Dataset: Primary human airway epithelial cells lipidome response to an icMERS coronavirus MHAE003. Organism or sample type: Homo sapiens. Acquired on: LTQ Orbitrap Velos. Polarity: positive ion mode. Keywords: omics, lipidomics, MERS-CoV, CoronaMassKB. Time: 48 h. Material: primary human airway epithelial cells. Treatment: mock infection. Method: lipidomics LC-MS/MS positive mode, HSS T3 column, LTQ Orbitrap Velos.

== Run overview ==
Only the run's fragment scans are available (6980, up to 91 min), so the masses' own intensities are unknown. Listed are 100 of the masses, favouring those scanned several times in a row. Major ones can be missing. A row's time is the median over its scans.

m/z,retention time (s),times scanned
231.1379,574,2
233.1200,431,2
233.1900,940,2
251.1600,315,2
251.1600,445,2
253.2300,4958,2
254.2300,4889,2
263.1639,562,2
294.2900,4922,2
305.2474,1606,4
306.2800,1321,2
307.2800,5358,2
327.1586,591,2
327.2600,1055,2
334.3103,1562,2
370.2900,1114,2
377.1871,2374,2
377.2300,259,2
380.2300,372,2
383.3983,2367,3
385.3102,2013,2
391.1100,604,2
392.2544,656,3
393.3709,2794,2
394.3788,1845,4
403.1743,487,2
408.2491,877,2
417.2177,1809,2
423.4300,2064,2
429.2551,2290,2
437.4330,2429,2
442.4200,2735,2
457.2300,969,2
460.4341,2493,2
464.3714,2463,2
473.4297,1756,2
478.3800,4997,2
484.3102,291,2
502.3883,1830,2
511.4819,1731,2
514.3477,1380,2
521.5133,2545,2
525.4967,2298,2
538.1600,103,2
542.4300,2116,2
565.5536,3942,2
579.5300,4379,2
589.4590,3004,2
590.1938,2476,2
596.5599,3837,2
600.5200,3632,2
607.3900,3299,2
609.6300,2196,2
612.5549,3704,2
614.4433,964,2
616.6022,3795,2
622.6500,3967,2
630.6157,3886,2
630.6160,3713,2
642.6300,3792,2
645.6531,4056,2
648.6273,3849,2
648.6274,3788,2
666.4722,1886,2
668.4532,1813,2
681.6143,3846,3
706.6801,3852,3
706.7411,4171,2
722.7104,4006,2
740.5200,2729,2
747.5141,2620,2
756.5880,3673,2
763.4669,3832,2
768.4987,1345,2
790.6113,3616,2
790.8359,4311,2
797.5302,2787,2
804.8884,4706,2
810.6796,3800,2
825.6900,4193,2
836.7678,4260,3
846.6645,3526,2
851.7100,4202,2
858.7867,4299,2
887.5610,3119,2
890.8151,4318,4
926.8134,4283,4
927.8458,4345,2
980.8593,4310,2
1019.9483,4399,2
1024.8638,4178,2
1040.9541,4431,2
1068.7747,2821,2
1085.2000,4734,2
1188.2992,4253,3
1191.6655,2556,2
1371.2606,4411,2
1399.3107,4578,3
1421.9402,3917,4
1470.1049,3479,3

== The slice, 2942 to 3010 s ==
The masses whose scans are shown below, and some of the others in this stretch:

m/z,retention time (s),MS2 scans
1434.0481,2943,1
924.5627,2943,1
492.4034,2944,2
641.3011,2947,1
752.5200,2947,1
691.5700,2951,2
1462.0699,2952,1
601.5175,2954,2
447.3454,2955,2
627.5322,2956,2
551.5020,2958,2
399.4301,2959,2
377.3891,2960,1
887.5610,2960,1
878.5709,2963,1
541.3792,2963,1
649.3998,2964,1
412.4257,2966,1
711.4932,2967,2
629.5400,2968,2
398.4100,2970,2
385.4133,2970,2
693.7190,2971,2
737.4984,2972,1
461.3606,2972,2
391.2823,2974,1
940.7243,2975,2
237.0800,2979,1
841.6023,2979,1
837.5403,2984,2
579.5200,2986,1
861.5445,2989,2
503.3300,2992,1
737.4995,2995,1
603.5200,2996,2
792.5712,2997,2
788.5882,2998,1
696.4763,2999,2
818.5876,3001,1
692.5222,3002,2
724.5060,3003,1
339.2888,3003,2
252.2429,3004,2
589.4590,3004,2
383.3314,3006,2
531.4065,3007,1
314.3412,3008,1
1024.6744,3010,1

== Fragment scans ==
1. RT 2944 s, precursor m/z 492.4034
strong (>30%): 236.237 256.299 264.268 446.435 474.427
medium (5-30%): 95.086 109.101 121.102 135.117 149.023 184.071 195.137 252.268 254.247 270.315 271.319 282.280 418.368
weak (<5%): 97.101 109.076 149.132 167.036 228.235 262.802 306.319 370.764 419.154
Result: Tentative composition C30H54NO4+. This spectrum alone may not be enough to confirm it. Estimated probability 0.57.
Annotated peaks: m/z 95.086 C7H11+; m/z 97.101 C7H13+; m/z 109.101 C8H13+; m/z 121.102 C9H13+; m/z 135.117 C10H15+; m/z 149.023 C8H5O3+; m/z 149.132 C11H17+; m/z 195.137 C12H19O2+; m/z 236.237 C16H30N+; m/z 252.268 C17H34N+; m/z 254.247 C16H32NO+; m/z 256.299 C17H38N+; m/z 264.268 C18H34N+; m/z 270.315 C18H40N+; m/z 282.280 C18H36NO+; m/z 418.368 C27H48NO2+ (C3H6O2 lost)

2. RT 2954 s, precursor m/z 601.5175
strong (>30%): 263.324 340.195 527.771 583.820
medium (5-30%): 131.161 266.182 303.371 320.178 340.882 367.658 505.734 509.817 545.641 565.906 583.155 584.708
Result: Tentative composition C39H69O4+. A better scan would help confirm this.

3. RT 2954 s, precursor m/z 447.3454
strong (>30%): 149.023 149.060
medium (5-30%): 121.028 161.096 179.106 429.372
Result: Tentative composition C28H47O4+. Estimated probability 0.84.
Annotated peaks: m/z 121.028 C7H5O2+; m/z 149.023 C8H5O3+; m/z 149.060 C9H9O2+; m/z 161.096 C11H13O+; m/z 179.106 C11H15O2+

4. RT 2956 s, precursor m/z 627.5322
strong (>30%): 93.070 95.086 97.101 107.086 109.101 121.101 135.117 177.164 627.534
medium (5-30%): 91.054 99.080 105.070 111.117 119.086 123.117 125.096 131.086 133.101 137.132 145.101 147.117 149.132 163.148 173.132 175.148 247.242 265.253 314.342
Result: C41H71O4+; most likely C41H72O5 as [M+H-H2O]+. No structure assigned. Estimated probability 0.99.
Annotated peaks: m/z 91.054 C7H7+; m/z 93.070 C7H9+; m/z 95.086 C7H11+; m/z 97.101 C7H13+; m/z 99.080 C6H11O+; m/z 105.070 C8H9+; m/z 107.086 C8H11+; m/z 109.101 C8H13+; m/z 111.117 C8H15+; m/z 119.086 C9H11+; m/z 121.101 C9H13+; m/z 123.117 C9H15+; m/z 125.096 C8H13O+; m/z 131.086 C10H11+; m/z 133.101 C10H13+; m/z 135.117 C10H15+; m/z 137.132 C10H17+; m/z 145.101 C11H13+; m/z 147.117 C11H15+; m/z 149.132 C11H17+; m/z 163.148 C12H19+; m/z 173.132 C13H17+; m/z 175.148 C13H19+; m/z 177.164 C13H21+; m/z 247.242 C18H31+; m/z 265.253 C18H33O+; m/z 627.534 C41H71O4+ precursor

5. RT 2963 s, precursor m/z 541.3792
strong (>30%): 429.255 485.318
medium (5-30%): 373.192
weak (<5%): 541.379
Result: Tentative composition C34H54O3P+. Estimated probability 0.52.
Annotated peaks: m/z 373.192 C22H30O3P+ (C12H24 lost); m/z 429.255 C26H38O3P+ (C8H16 lost); m/z 485.318 C30H46O3P+ (C4H8 lost); m/z 541.379 C34H54O3P+ precursor

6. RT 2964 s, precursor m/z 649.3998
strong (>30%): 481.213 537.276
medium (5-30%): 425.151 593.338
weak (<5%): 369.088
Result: Mass differences fit C4H8 to 593.338. Candidate ion formulas, none certain: C40H58O5P+, score 0.15.

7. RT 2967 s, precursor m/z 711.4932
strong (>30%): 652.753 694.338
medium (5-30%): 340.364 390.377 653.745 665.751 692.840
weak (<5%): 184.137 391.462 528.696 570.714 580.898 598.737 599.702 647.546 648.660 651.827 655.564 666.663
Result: Tentative composition C40H72O8P+. Another ion of the same compound would help confirm this. Some main peaks are unassigned, so the spectrum may be mixed.

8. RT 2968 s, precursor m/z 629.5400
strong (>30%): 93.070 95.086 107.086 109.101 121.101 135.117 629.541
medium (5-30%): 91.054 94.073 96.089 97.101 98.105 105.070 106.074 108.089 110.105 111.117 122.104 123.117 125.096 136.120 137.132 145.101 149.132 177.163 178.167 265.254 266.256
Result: Small ions: 149.132 C11H17+, 145.101 C11H13+, 135.117 C10H15+, 123.117 C9H15+, 121.101 C9H13+, 111.117 C8H15+, 109.101 C8H13+, 107.086 C8H11+, 105.070 C8H9+, 97.101 C7H13+, 95.086 C7H11+, 93.070 C7H9+, 91.054 C7H7+.

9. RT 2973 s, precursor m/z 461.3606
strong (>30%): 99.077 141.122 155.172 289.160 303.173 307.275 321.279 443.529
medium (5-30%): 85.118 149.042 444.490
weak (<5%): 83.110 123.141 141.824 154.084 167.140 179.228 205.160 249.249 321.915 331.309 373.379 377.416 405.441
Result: The ion is C29H49O4+. A better scan would help confirm this. Some main peaks are unassigned, so the spectrum may be mixed.

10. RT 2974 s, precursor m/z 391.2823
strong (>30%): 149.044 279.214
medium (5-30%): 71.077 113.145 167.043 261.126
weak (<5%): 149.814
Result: Likely siloxane background ion. Estimated probability 0.95.

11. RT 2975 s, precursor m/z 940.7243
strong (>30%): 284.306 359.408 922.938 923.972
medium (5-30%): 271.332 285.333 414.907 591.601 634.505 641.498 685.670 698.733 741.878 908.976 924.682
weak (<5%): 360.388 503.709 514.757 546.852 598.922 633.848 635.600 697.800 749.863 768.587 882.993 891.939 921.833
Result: The ion is C50H102NO14+. A better scan would help confirm this. Some main peaks are unassigned, so the spectrum may be mixed.

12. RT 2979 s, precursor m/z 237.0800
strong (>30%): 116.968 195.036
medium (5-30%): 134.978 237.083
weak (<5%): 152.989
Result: Likely inorganic or metal-containing ion. Estimated probability 0.93.

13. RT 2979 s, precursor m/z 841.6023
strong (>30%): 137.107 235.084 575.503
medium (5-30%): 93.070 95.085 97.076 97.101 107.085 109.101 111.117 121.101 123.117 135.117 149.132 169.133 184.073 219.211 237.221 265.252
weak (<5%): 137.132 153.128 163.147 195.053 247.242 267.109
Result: Small ions: 149.132 C11H17+, 137.107 C8H13N2+, 135.117 C10H15+, 123.117 C9H15+, 121.101 C9H13+, 111.117 C8H15+, 109.101 C8H13+, 107.085 C8H11+, 97.101 C7H13+, 97.076 C5H9N2+, 95.085 C7H11+, 93.070 C7H9+.

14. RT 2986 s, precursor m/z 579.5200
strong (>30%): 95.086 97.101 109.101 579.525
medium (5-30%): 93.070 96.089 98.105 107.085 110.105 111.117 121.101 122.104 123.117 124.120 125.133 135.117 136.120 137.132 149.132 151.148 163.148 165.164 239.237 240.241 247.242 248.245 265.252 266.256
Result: Small ions: 165.164 C12H21+, 163.148 C12H19+, 151.148 C11H19+, 149.132 C11H17+, 137.132 C10H17+, 135.117 C10H15+, 125.133 C9H17+, 123.117 C9H15+, 121.101 C9H13+, 111.117 C8H15+, 109.101 C8H13+, 107.085 C8H11+, 97.101 C7H13+, 95.086 C7H11+, 93.070 C7H9+.

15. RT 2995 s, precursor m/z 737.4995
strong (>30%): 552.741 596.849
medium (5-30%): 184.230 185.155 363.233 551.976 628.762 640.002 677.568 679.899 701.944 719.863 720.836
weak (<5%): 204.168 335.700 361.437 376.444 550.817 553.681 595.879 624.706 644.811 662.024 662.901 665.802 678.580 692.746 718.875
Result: Tentative composition C37H74N2O10P+. A better scan would help confirm this. Some main peaks are unassigned, so the spectrum may be mixed.

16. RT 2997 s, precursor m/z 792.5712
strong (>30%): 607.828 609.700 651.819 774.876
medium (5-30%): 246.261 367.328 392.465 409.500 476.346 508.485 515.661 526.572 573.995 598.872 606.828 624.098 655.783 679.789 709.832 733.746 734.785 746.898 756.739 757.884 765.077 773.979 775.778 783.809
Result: Tentative composition C42H83NO10P+. Some main peaks are unassigned, so the spectrum may be mixed.

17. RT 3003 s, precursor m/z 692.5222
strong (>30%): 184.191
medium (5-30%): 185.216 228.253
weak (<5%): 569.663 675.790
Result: The ion is C37H75NO8P+. A better scan would help confirm this. Some main peaks are unassigned, so the spectrum may be mixed.

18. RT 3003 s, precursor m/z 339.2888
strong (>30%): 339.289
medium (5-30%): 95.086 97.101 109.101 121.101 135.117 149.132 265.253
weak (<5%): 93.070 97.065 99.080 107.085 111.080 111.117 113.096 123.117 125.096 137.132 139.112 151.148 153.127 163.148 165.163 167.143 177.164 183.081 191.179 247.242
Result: C21H39O3+; most likely C21H40O4 as [M+H-H2O]+. No structure assigned. Estimated probability 0.84.
Annotated peaks: m/z 93.070 C7H9+; m/z 95.086 C7H11+; m/z 97.065 C6H9O+; m/z 97.101 C7H13+; m/z 99.080 C6H11O+; m/z 107.085 C8H11+; m/z 109.101 C8H13+; m/z 111.080 C7H11O+; m/z 111.117 C8H15+; m/z 113.096 C7H13O+; m/z 121.101 C9H13+; m/z 123.117 C9H15+; m/z 125.096 C8H13O+; m/z 135.117 C10H15+; m/z 137.132 C10H17+; m/z 139.112 C9H15O+; m/z 149.132 C11H17+ (C10H22O3 lost); m/z 151.148 C11H19+ (C10H20O3 lost); m/z 153.127 C10H17O+ (C11H22O2 lost); m/z 163.148 C12H19+ (C9H20O3 lost); m/z 165.163 C12H21+ (C9H18O3 lost); m/z 167.143 C11H19O+ (C10H20O2 lost); m/z 177.164 C13H21+ (C8H18O3 lost); m/z 191.179 C14H23+ (C7H16O3 lost); m/z 247.242 C18H31+ (C3H8O3 lost); m/z 265.253 C18H33O+ (C3H6O2 lost); m/z 339.289 C21H39O3+ precursor

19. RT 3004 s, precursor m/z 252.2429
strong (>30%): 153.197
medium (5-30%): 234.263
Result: The ion is C15H30N3+. A better scan would help confirm this. Some main peaks are unassigned, so the spectrum may be mixed.

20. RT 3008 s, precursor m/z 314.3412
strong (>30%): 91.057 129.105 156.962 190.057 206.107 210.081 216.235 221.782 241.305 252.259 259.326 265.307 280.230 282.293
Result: Tentative composition C20H44NO+. A better scan would help confirm this. Some main peaks are unassigned, so the spectrum may be mixed.

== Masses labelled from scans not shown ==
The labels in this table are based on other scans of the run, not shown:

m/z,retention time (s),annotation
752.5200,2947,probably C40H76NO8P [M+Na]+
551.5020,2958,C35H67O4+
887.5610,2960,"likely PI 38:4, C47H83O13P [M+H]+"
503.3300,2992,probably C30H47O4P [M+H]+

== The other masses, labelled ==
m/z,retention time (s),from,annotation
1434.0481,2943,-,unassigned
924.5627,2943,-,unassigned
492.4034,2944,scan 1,tentatively C30H54NO4+
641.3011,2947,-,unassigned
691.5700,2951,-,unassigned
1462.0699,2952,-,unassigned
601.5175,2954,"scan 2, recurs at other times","tentatively C39H69O4+ (perhaps background, or a peak's tail)"
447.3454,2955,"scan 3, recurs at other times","tentatively C28H47O4+ (perhaps background, or a peak's tail)"
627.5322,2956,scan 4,probably C41H72O5 [M+H-H2O]+
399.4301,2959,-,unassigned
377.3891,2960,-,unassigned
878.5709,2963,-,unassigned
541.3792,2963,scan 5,tentatively C34H54O3P+
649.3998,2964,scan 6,unassigned
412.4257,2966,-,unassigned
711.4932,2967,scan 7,tentatively C40H72O8P+ (the spectrum may be mixed)
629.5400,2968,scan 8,unassigned
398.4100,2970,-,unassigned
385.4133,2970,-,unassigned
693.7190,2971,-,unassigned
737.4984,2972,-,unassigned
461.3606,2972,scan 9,probably C29H49O4+ (the spectrum may be mixed)
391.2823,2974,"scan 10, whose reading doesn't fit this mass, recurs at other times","unassigned (perhaps background, or a peak's tail)"
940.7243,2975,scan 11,probably C50H102NO14+ (the spectrum may be mixed)
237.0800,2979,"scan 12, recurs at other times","probably an inorganic or metal-containing ion (perhaps background, or a peak's tail)"
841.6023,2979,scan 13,unassigned
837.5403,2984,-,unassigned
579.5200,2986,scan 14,unassigned
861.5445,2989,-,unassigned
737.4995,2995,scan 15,tentatively C37H74N2O10P+ (the spectrum may be mixed)
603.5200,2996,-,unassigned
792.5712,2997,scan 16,tentatively C42H83NO10P+ (the spectrum may be mixed)
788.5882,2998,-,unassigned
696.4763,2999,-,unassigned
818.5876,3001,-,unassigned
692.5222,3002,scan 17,probably C37H75NO8P+ (the spectrum may be mixed)
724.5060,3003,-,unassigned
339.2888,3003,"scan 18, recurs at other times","probably C21H40O4 [M+H-H2O]+ (perhaps background, or a peak's tail)"
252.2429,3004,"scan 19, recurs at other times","probably C15H30N3+ (the spectrum may be mixed) (perhaps background, or a peak's tail)"
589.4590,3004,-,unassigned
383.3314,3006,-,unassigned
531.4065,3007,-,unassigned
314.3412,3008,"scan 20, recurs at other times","tentatively C20H44NO+ (the spectrum may be mixed) (perhaps background, or a peak's tail)"
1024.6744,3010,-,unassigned